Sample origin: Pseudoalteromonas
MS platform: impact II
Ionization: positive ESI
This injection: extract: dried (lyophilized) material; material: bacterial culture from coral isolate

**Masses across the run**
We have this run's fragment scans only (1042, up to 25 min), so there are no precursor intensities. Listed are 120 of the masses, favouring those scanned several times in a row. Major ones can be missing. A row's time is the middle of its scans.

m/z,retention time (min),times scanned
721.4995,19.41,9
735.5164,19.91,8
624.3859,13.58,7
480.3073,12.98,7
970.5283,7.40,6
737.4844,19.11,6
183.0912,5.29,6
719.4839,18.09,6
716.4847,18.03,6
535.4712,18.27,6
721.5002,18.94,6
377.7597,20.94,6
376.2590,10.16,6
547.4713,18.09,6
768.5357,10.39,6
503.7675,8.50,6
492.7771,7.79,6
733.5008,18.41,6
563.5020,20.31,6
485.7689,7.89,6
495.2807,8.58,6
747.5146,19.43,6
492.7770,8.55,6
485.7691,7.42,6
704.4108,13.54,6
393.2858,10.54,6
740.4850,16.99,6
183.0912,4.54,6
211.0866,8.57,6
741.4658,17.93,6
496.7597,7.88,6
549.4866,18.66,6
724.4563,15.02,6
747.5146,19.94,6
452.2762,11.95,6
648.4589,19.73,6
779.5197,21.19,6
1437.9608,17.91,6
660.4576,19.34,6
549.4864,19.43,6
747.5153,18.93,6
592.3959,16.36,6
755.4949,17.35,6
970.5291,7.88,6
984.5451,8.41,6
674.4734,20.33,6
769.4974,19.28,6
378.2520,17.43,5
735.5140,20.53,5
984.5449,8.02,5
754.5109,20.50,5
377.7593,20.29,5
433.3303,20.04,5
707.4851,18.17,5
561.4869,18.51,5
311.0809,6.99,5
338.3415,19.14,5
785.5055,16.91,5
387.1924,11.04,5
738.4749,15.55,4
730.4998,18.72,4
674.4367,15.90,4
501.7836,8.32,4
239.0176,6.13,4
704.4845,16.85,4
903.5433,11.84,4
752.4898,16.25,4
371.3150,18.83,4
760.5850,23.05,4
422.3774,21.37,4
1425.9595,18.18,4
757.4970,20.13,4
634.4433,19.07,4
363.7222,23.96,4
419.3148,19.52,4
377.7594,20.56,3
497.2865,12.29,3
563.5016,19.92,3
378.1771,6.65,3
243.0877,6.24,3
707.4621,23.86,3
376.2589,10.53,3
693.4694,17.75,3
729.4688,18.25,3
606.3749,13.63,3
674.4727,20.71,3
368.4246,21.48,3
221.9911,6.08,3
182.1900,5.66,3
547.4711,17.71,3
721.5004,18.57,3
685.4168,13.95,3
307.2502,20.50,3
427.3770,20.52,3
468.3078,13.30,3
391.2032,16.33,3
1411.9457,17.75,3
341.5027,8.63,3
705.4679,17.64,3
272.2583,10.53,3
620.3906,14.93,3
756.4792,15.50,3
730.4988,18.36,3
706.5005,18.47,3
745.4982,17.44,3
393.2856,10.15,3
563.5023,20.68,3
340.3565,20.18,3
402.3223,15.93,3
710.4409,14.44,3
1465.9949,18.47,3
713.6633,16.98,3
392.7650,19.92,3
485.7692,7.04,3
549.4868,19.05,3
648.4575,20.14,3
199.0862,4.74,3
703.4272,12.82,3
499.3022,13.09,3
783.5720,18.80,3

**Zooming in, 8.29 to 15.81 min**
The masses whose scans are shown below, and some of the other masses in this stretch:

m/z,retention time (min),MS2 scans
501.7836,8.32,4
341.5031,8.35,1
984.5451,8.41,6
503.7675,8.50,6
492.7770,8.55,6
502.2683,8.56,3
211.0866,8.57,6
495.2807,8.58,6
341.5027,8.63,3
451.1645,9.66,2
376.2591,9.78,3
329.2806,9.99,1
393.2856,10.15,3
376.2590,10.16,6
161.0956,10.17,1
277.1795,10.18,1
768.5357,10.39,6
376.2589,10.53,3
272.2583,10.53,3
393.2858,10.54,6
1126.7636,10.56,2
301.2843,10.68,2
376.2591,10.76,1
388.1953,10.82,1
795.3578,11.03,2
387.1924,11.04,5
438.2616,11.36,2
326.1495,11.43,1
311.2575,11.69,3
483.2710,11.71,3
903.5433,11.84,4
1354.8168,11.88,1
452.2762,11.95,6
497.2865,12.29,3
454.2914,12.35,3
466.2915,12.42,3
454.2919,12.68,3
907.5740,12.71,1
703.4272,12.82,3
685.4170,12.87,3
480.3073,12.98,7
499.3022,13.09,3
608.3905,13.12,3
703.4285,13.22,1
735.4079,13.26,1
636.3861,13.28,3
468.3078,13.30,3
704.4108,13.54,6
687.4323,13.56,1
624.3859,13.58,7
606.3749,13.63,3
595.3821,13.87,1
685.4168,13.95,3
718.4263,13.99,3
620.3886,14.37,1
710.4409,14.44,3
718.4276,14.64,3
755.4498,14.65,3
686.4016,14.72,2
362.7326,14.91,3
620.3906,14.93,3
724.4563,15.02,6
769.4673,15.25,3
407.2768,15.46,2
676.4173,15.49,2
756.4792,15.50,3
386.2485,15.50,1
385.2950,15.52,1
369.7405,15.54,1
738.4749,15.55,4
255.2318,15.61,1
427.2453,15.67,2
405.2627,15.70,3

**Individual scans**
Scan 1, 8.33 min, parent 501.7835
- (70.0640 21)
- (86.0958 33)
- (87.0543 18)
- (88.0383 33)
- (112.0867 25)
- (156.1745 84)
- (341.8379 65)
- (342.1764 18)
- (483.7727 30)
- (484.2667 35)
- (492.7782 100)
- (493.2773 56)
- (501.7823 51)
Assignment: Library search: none. No confident formula. Precursor loses H2O to 483.7727. Fragments with one fitting formula: 156.1745 C10H22N+, 88.0383 C3H6NO2+, 87.0543 C3H7N2O+, 86.0958 C5H12N+, 70.0640 C4H8N+. Often a marker: 86.0958 (leucine or isoleucine immonium), 70.0640 (proline immonium); isomers are possible.

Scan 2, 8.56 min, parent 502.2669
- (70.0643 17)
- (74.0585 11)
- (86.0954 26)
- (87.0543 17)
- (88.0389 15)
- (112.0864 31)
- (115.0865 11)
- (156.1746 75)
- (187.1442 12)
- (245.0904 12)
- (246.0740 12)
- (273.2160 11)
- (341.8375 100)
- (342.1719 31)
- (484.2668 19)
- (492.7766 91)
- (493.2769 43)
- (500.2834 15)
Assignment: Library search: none. No confident formula. Fragments with one fitting formula: 156.1746 C10H22N+, 115.0865 C5H11N2O+, 88.0389 C3H6NO2+, 87.0543 C3H7N2O+, 86.0954 C5H12N+, 70.0643 C4H8N+. Often a marker: 86.0954 (leucine or isoleucine immonium), 70.0643 (proline immonium); isomers are possible.

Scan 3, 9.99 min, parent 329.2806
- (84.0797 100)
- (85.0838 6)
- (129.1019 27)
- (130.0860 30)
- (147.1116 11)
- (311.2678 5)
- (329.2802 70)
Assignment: [M+H]+ of C18H36N2O3; a weak lead is Lauroyl Lysine, CCCCCCCCCCCC(=O)NCCCCC(N)C(=O)O or something close to it. Likely class: Carboxylic acids and derivatives.
Assigned peaks:
- 84.0797 C5H10N+
- 129.1019 C6H13N2O+
- 130.0860 C6H12NO2+
- 147.1116 C6H15N2O2+
- 311.2678 C18H35N2O2+ (loss of H2O)
- 329.2802 C18H37N2O3+ precursor

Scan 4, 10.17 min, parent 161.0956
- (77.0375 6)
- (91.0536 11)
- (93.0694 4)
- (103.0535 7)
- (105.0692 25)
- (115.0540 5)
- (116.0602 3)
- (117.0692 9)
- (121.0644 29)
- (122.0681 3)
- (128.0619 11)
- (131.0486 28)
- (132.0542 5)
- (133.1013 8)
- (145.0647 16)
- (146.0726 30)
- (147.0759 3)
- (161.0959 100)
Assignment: The ion is C11H13O+.
Assigned peaks:
- 77.0375 C6H5+ (loss of C5H8O)
- 91.0536 C7H7+ (loss of C4H6O)
- 93.0694 C7H9+ (loss of C4H4O)
- 103.0535 C8H7+ (loss of C3H6O)
- 105.0692 C8H9+ (loss of C3H4O)
- 115.0540 C9H7+ (loss of C2H6O)
- 117.0692 C9H9+ (loss of C2H4O)
- 121.0644 C8H9O+ (loss of C3H4)
- 128.0619 C10H8+•
- 131.0486 C9H7O+ (loss of C2H6)
- 133.1013 C10H13+ (loss of CO)
- 145.0647 C10H9O+ (loss of CH4)
- 146.0726 C10H10O+•
- 161.0959 C11H13O+ precursor

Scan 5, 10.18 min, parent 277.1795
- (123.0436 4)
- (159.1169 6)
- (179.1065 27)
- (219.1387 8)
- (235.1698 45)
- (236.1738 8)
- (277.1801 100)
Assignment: Best ion formula, uncertain: C17H25O3+. This spectrum alone may not be enough to confirm it.

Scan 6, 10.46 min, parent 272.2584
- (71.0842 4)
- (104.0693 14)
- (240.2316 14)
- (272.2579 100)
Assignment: The ion is C16H34NO2+. Likely class: Carboxylic acids and derivatives.
Assigned peaks:
- 104.0693 C4H10NO2+
- 240.2316 C15H30NO+ (loss of CH4O)
- 272.2579 C16H34NO2+ precursor

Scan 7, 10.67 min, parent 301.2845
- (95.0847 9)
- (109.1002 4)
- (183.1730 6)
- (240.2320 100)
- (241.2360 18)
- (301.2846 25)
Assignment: Likely lauramidopropyl dimethylamine oxide, CCCCCCCCCCCC(=O)NCCC[N+](C)(C)[O-] or a close isomer (C17H36N2O2, [M+H]+). Likely class: Fatty Acyls.
Assigned peaks:
- 95.0847 C7H11+
- 183.1730 C12H23O+
- 240.2320 C15H30NO+ (loss of C2H7NO)
- 301.2846 C17H37N2O2+ precursor

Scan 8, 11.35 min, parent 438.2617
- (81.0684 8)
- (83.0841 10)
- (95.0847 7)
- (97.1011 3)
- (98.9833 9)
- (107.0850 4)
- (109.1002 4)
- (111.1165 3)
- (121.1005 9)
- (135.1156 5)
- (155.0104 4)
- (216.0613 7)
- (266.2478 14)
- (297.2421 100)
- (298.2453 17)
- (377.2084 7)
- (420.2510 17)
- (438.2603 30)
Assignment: lysophosphatidylethanolamine; LPE 15:1; C20H40NO7P; [M+H]+.
Assigned peaks:
- 95.0847 C7H11+
- 98.9833 H4O4P+
- 135.1156 C10H15+
- 155.0104 C3H8O5P+
- 216.0613 C5H15NO6P+
- 266.2478 C17H32NO+
- 297.2421 C18H33O3+
- 377.2084 C18H34O6P+ (loss of C2H7NO)
- 420.2510 C20H39NO6P+ (loss of H2O)
- 438.2603 C20H41NO7P+ precursor

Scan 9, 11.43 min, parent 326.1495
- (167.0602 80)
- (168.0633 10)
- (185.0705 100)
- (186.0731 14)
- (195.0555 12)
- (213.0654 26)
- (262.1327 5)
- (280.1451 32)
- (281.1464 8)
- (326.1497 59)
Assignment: Likely formula C18H19N3O3 ([M+H]+, ion C18H20N3O3+).
Ranked candidates for C18H19N3O3 [M+H]+:
- CCC(C)C(NC(=O)c1cc2c(cn1)[nH]c1ccccc12)C(=O)O (0.12)
- CCC(C)C(NC(=O)c1nccc2c1[nH]c1ccccc12)C(=O)O (in silico) (0.09)
- CC(C)CC(NC(=O)c1cc2c(cn1)[nH]c1ccccc12)C(=O)O (0.05)
- other (0.74)
Assigned peaks:
- 167.0602 C11H7N2+
- 185.0705 C11H9N2O+
- 213.0654 C12H9N2O2+
- 262.1327 C17H16N3+ (loss of CH2O2 + H2O)
- 326.1497 C18H20N3O3+ precursor

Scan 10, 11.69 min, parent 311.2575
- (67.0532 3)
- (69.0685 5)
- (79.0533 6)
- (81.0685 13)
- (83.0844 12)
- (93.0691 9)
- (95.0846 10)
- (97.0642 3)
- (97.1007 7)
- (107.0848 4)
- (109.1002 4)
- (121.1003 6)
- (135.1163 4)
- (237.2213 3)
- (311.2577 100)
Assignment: The ion is C19H35O3+. Likely class: Glycerolipids.
Assigned peaks:
- 67.0532 C5H7+
- 79.0533 C6H7+
- 81.0685 C6H9+
- 83.0844 C6H11+
- 93.0691 C7H9+
- 95.0846 C7H11+
- 97.0642 C6H9O+
- 97.1007 C7H13+
- 107.0848 C8H11+
- 109.1002 C8H13+
- 135.1163 C10H15+
- 237.2213 C16H29O+ (loss of C3H6O2)
- 311.2577 C19H35O3+ precursor

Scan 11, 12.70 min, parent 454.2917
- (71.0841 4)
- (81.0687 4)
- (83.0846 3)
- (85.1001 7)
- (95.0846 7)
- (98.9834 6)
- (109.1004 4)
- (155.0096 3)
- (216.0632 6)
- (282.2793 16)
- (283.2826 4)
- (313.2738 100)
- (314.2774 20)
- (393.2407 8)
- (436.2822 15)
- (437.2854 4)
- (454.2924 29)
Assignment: [M+H]+ of LPE 16:0, C21H44NO7P (rule-based lipid annotation).
Assigned peaks:
- 85.1001 C6H13+
- 95.0846 C7H11+
- 98.9834 H4O4P+
- 109.1004 C8H13+
- 216.0632 C5H15NO6P+
- 282.2793 C18H36NO+
- 313.2738 C19H37O3+
- 436.2822 C21H43NO6P+ (loss of H2O)
- 454.2924 C21H45NO7P+ precursor

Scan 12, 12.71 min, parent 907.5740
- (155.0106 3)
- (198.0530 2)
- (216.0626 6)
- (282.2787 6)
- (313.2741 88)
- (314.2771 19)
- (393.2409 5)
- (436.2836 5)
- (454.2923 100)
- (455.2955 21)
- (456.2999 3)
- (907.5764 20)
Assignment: Comes out with scan 11, and together they fit one molecule, C21H44NO7P, as [M+H]+ there and [2M+H]+ here. So this ion is probably C42H89N2O14P2+.
Assigned peaks:
- 216.0626 C5H15NO6P+
- 282.2787 C18H36NO+
- 436.2836 C28H38NO3+
- 907.5764 C42H89N2O14P2+ precursor

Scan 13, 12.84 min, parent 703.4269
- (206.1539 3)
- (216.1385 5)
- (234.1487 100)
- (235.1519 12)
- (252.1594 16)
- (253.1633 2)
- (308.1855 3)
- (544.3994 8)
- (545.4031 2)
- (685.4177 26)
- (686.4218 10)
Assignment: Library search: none. Formula candidates: C40H60N2NaO7+, score 0.31.

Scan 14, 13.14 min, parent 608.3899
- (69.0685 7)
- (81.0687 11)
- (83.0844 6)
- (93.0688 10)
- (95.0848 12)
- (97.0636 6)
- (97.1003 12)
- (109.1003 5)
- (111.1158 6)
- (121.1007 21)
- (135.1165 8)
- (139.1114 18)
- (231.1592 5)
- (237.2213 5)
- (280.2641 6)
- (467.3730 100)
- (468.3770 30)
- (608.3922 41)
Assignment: The ion is C30H59NO9P+. Likely class: Glycerophospholipids.
Assigned peaks:
- 81.0687 C6H9+
- 83.0844 C6H11+
- 93.0688 C7H9+
- 95.0848 C7H11+
- 97.0636 C6H9O+
- 97.1003 C7H13+
- 109.1003 C8H13+
- 111.1158 C8H15+
- 135.1165 C10H15+
- 139.1114 C9H15O+
- 231.1592 C12H23O4+
- 237.2213 C16H29O+
- 467.3730 C28H51O5+
- 608.3922 C30H59NO9P+ precursor

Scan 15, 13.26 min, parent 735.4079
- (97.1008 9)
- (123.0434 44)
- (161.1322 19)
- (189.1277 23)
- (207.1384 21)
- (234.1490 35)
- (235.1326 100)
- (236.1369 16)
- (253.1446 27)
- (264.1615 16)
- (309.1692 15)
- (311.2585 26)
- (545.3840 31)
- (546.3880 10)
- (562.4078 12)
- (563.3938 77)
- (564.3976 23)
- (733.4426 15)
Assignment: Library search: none. No confident formula. Fragments with one fitting formula: 161.1322 C12H17+, 97.1008 C7H13+.

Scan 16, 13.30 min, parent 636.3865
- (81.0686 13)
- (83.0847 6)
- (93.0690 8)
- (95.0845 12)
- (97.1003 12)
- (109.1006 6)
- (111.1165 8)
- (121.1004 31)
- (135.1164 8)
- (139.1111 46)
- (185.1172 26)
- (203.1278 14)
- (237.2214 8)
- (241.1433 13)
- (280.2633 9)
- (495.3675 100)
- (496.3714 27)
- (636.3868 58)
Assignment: The ion is C31H59NO10P+. Likely class: Glycerophospholipids.
Assigned peaks:
- 81.0686 C6H9+
- 83.0847 C6H11+
- 93.0690 C7H9+
- 95.0845 C7H11+
- 97.1003 C7H13+
- 109.1006 C8H13+
- 111.1165 C8H15+
- 135.1164 C10H15+
- 139.1111 C9H15O+
- 185.1172 C10H17O3+
- 203.1278 C10H19O4+
- 237.2214 C16H29O+
- 241.1433 C13H21O4+
- 280.2633 C18H34NO+
- 495.3675 C29H51O6+
- 636.3868 C31H59NO10P+ precursor

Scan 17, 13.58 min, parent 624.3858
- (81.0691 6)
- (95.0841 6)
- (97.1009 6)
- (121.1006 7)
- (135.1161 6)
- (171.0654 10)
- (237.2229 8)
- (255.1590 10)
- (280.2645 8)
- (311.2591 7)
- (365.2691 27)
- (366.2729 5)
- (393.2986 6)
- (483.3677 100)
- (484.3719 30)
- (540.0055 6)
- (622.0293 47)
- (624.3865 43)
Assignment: Probably PE 25:1;O2, C30H58NO10P, as [M+H]+.
Assigned peaks:
- 81.0691 C6H9+
- 95.0841 C7H11+
- 97.1009 C7H13+
- 135.1161 C10H15+
- 255.1590 C14H23O4+
- 393.2986 C24H41O4+
- 483.3677 C28H51O6+
- 624.3865 C30H59NO10P+ precursor

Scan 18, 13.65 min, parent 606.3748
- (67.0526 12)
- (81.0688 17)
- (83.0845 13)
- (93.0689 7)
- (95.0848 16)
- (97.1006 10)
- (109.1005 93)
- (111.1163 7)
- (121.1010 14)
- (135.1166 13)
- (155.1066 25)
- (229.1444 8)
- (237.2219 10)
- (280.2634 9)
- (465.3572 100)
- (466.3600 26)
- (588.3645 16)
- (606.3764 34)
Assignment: Best ion formula, uncertain: C30H57NO9P+.
Assigned peaks:
- 81.0688 C6H9+
- 83.0845 C6H11+
- 93.0689 C7H9+
- 95.0848 C7H11+
- 97.1006 C7H13+
- 109.1005 C8H13+
- 111.1163 C8H15+
- 135.1166 C10H15+
- 155.1066 C9H15O2+
- 280.2634 C18H34NO+
- 465.3572 C28H49O5+
- 588.3645 C30H55NO8P+ (loss of H2O)
- 606.3764 C30H57NO9P+ precursor

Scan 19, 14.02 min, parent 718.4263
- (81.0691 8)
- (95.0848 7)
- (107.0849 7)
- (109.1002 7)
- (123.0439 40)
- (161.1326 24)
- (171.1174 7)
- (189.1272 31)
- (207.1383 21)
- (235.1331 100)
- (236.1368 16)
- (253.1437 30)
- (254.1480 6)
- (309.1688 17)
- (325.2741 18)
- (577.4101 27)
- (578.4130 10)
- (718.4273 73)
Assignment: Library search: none. No confident formula. Fragments with one fitting formula: 161.1326 C12H17+, 123.0439 C7H7O2+, 109.1002 C8H13+, 107.0849 C8H11+, 95.0848 C7H11+, 81.0691 C6H9+.

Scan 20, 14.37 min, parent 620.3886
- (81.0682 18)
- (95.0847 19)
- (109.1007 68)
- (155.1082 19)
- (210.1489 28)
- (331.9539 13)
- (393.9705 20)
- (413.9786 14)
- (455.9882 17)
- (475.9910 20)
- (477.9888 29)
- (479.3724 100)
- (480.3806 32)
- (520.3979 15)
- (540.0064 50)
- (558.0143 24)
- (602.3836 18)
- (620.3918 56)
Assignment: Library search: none. No confident formula. Fragments with one fitting formula: 109.1007 C8H13+, 95.0847 C7H11+.

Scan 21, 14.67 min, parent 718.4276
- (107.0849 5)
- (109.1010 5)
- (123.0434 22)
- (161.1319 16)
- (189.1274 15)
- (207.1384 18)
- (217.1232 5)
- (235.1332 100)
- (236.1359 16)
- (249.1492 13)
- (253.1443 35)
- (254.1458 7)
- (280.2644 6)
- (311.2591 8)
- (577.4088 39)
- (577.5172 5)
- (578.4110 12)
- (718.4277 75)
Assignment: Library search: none. No confident formula. Precursor loses C2H8NO4P to 577.4088. Fragments with one fitting formula: 161.1319 C12H17+, 109.1010 C8H13+, 107.0849 C8H11+.

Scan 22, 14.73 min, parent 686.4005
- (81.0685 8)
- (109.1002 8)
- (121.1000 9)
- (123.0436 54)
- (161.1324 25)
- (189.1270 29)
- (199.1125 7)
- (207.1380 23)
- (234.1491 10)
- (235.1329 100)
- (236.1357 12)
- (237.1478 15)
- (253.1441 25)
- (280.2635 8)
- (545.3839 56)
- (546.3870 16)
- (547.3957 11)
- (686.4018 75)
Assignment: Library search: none. No confident formula. Fragments with one fitting formula: 161.1324 C12H17+, 123.0436 C7H7O2+, 109.1002 C8H13+.

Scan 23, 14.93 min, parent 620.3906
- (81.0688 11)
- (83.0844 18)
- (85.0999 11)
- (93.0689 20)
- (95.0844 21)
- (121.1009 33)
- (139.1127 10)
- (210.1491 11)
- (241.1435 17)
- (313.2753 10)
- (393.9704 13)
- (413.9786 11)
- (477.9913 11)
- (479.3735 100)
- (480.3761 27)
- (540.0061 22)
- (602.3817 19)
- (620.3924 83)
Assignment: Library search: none. Formula candidates: C31H59NO9P+, score 0.69; C38H54NO6+, score 0.24. The first would be C31H58NO9P as [M+H]+. Assuming C31H59NO9P+: assigned product ions: 602.3817 C31H57NO8P+, 479.3735 C29H51O5+, 241.1435 C13H21O4+, 95.0844 C7H11+, 93.0689 C7H9+, 85.0999 C6H13+, 83.0844 C6H11+, 81.0688 C6H9+.

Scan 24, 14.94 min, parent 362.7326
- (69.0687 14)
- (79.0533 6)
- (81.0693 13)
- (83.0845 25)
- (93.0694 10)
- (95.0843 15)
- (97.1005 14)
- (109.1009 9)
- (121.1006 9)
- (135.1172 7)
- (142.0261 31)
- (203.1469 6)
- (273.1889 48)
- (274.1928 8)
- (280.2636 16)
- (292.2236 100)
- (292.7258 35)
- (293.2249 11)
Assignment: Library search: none. No confident formula. Fragments with one fitting formula: 109.1009 C8H13+, 97.1005 C7H13+, 95.0843 C7H11+, 93.0694 C7H9+, 83.0845 C6H11+, 81.0693 C6H9+, 79.0533 C6H7+, 69.0687 C5H9+.

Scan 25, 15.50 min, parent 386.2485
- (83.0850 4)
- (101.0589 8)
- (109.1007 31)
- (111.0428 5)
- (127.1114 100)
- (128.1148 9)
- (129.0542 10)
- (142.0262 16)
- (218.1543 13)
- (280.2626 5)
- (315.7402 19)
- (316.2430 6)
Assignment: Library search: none. No confident formula. Fragments with one fitting formula: 129.0542 C6H9O3+, 127.1114 C8H15O+, 109.1007 C8H13+.

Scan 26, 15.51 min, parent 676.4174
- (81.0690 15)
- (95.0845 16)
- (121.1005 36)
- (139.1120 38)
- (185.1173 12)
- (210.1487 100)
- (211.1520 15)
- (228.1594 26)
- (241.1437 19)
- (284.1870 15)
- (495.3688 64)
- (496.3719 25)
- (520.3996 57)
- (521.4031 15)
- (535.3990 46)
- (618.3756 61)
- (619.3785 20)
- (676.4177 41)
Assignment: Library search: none. No confident formula. Precursor loses C2H8NO4P to 535.3990. Fragments with one fitting formula: 139.1120 C9H15O+, 95.0845 C7H11+, 81.0690 C6H9+.

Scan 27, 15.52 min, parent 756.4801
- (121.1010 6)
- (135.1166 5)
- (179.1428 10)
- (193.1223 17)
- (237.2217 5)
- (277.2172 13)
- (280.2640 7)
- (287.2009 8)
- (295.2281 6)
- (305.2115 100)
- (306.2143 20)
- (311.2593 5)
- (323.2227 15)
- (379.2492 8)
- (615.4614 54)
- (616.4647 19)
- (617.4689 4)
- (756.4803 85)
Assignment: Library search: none. No confident formula. Precursor loses C2H8NO4P to 615.4614. Fragments with one fitting formula: 135.1166 C10H15+.

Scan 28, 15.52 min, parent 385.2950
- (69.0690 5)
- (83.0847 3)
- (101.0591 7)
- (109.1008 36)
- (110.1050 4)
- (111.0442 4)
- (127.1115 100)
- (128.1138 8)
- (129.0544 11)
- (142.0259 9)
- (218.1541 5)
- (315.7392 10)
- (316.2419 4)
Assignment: Best ion formula, uncertain: C22H41O5+.
Assigned peaks:
- 69.0690 C5H9+
- 101.0591 C5H9O2+
- 109.1008 C8H13+
- 111.0442 C6H7O2+
- 127.1115 C8H15O+
- 129.0544 C6H9O3+

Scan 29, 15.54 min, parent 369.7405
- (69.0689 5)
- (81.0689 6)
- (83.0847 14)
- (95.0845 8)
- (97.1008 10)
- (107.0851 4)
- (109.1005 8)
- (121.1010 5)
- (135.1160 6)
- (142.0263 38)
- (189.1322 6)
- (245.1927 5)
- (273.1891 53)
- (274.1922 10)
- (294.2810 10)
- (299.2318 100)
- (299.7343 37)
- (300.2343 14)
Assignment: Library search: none. No confident formula. Fragments with one fitting formula: 135.1160 C10H15+, 109.1005 C8H13+, 97.1008 C7H13+, 95.0845 C7H11+, 83.0847 C6H11+, 81.0689 C6H9+, 69.0689 C5H9+.

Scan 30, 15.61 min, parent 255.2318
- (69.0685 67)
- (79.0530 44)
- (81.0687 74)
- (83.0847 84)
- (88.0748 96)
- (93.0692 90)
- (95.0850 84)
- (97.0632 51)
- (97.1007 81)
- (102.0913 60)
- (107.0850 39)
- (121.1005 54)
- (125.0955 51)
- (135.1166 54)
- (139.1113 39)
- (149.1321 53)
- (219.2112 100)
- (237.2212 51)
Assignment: Likely formula C16H30O2 ([M+H]+, ion C16H31O2+).
Ranked candidates for C16H30O2 [M+H]+:
- 5-hexadecanolide, CCCCCCCCCCCC1CCCC(=O)O1 (0.08)
- 5-Dodecyldihydro-2(3H)-furanone, CCCCCCCCCCCCC1CCC(=O)O1 (0.04)
- 6-isopentyl-9-methyl-5-decenoic acid, CC(C)CCC(=CCCCC(=O)O)CCC(C)C (0.03)
- other (0.85)
Assigned peaks:
- 79.0530 C6H7+
- 81.0687 C6H9+
- 83.0847 C6H11+
- 93.0692 C7H9+
- 95.0850 C7H11+
- 97.1007 C7H13+
- 107.0850 C8H11+
- 125.0955 C8H13O+
- 135.1166 C10H15+
- 139.1113 C9H15O+
- 237.2212 C16H29O+ (loss of H2O)

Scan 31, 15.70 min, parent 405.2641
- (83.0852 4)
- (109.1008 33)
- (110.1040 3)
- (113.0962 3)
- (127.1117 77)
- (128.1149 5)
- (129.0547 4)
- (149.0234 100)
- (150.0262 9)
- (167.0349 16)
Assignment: Likely formula C24H36O5 ([M+H]+, ion C24H37O5+). Likely class: Benzene and substituted derivatives.
Assigned peaks:
- 109.1008 C8H13+
- 127.1117 C8H15O+
- 149.0234 C8H5O3+

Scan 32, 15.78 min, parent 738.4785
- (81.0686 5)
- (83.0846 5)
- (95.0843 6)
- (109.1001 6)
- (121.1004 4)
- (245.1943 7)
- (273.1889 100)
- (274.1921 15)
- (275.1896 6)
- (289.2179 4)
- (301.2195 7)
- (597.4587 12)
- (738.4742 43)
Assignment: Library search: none. No confident formula. Precursor loses C2H8NO4P to 597.4587. Fragments with one fitting formula: 109.1001 C8H13+, 95.0843 C7H11+, 83.0846 C6H11+.

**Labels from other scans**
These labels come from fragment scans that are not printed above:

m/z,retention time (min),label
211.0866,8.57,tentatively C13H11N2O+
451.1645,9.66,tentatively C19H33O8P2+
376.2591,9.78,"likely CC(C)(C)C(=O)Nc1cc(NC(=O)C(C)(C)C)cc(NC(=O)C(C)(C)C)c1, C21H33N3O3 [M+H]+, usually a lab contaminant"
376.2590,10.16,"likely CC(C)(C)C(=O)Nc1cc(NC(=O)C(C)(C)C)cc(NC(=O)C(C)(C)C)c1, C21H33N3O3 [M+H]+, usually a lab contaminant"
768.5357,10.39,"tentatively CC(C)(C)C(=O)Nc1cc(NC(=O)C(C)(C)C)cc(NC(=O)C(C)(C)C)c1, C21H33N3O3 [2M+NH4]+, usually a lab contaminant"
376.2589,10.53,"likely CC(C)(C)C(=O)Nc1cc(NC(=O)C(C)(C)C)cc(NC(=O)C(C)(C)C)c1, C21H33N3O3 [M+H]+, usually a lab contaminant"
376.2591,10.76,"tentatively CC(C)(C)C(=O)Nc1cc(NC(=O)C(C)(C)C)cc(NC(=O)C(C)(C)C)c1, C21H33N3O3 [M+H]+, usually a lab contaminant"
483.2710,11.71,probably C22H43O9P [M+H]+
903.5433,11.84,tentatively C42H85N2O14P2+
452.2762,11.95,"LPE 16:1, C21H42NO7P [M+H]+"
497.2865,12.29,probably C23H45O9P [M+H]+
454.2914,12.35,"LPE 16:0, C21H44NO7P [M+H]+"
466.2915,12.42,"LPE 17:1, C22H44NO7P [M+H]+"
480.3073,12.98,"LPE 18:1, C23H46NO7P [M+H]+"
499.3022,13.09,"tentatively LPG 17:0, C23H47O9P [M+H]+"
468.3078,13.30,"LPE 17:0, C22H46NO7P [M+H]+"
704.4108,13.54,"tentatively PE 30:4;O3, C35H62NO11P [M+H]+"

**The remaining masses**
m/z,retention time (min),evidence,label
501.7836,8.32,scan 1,unassigned
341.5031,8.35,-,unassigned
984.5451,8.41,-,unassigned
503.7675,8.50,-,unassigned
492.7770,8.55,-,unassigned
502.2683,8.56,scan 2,unassigned
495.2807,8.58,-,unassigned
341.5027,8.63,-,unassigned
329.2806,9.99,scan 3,"tentatively Lauroyl Lysine or an isomer, C18H36N2O3 [M+H]+"
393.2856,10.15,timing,"probably [M+NH4]+ of the molecule that gives 376.2590 (C21H33N3O3), usually a lab contaminant"
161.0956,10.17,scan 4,C11H13O+
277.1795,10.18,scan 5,tentatively C17H25O3+
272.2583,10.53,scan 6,C16H34NO2+
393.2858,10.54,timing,"probably [M+NH4]+ of the molecule that gives 376.2589 (C21H33N3O3), usually a lab contaminant"
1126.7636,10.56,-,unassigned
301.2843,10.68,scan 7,"likely lauramidopropyl dimethylamine oxide or an isomer, C17H36N2O2 [M+H]+, usually a lab contaminant"
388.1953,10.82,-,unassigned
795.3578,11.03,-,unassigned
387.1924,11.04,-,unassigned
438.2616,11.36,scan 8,"LPE 15:1, C20H40NO7P [M+H]+"
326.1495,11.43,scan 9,probably C18H19N3O3 [M+H]+
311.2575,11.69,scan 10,C19H35O3+
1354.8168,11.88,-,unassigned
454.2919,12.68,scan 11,"LPE 16:0, C21H44NO7P [M+H]+"
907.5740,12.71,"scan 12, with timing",probably [2M+H]+ of the molecule that gives 454.2919 (LPE 16:0)
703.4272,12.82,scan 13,unassigned
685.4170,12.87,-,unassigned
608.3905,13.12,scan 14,C30H59NO9P+
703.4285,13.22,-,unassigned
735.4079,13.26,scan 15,unassigned
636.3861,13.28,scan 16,C31H59NO10P+
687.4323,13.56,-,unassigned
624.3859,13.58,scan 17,"likely PE 25:1;O2, C30H58NO10P [M+H]+"
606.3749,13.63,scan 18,tentatively C30H57NO9P+
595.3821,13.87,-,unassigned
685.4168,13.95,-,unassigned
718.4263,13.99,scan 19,unassigned
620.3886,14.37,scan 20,unassigned
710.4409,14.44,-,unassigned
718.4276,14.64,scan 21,unassigned
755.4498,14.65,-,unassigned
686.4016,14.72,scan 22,unassigned
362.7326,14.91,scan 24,unassigned
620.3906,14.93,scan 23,unassigned
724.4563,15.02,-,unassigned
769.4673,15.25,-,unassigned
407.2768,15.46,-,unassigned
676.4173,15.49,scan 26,unassigned
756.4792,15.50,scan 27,unassigned
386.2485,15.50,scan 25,unassigned
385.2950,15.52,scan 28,tentatively C22H41O5+
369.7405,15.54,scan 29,unassigned
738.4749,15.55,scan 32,unassigned
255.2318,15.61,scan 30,probably C16H30O2 [M+H]+
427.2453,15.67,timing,probably [M+Na]+ of the molecule that gives 405.2627 (C24H36O5)
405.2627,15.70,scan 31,probably C24H36O5 [M+H]+

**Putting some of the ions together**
- At 10.16 min, 2 masses probably come from one molecule, likely CC(C)(C)C(=O)Nc1cc(NC(=O)C(C)(C)C)cc(NC(=O)C(C)(C)C)c1 (C21H33N3O3), usually a lab contaminant: 376.2590 [M+H]+ and 393.2856 [M+NH4]+.
- At 10.53 min, 2 masses probably come from one molecule, likely CC(C)(C)C(=O)Nc1cc(NC(=O)C(C)(C)C)cc(NC(=O)C(C)(C)C)c1 (C21H33N3O3), usually a lab contaminant: 376.2589 [M+H]+ and 393.2858 [M+NH4]+.
- At 12.68 min, 2 masses probably come from one molecule, LPE 16:0 (C21H44NO7P): 454.2919 [M+H]+ and 907.5740 [2M+H]+.
- At 15.70 min, 2 masses probably come from one molecule, C24H36O5: 405.2627 [M+H]+ and 427.2453 [M+Na]+.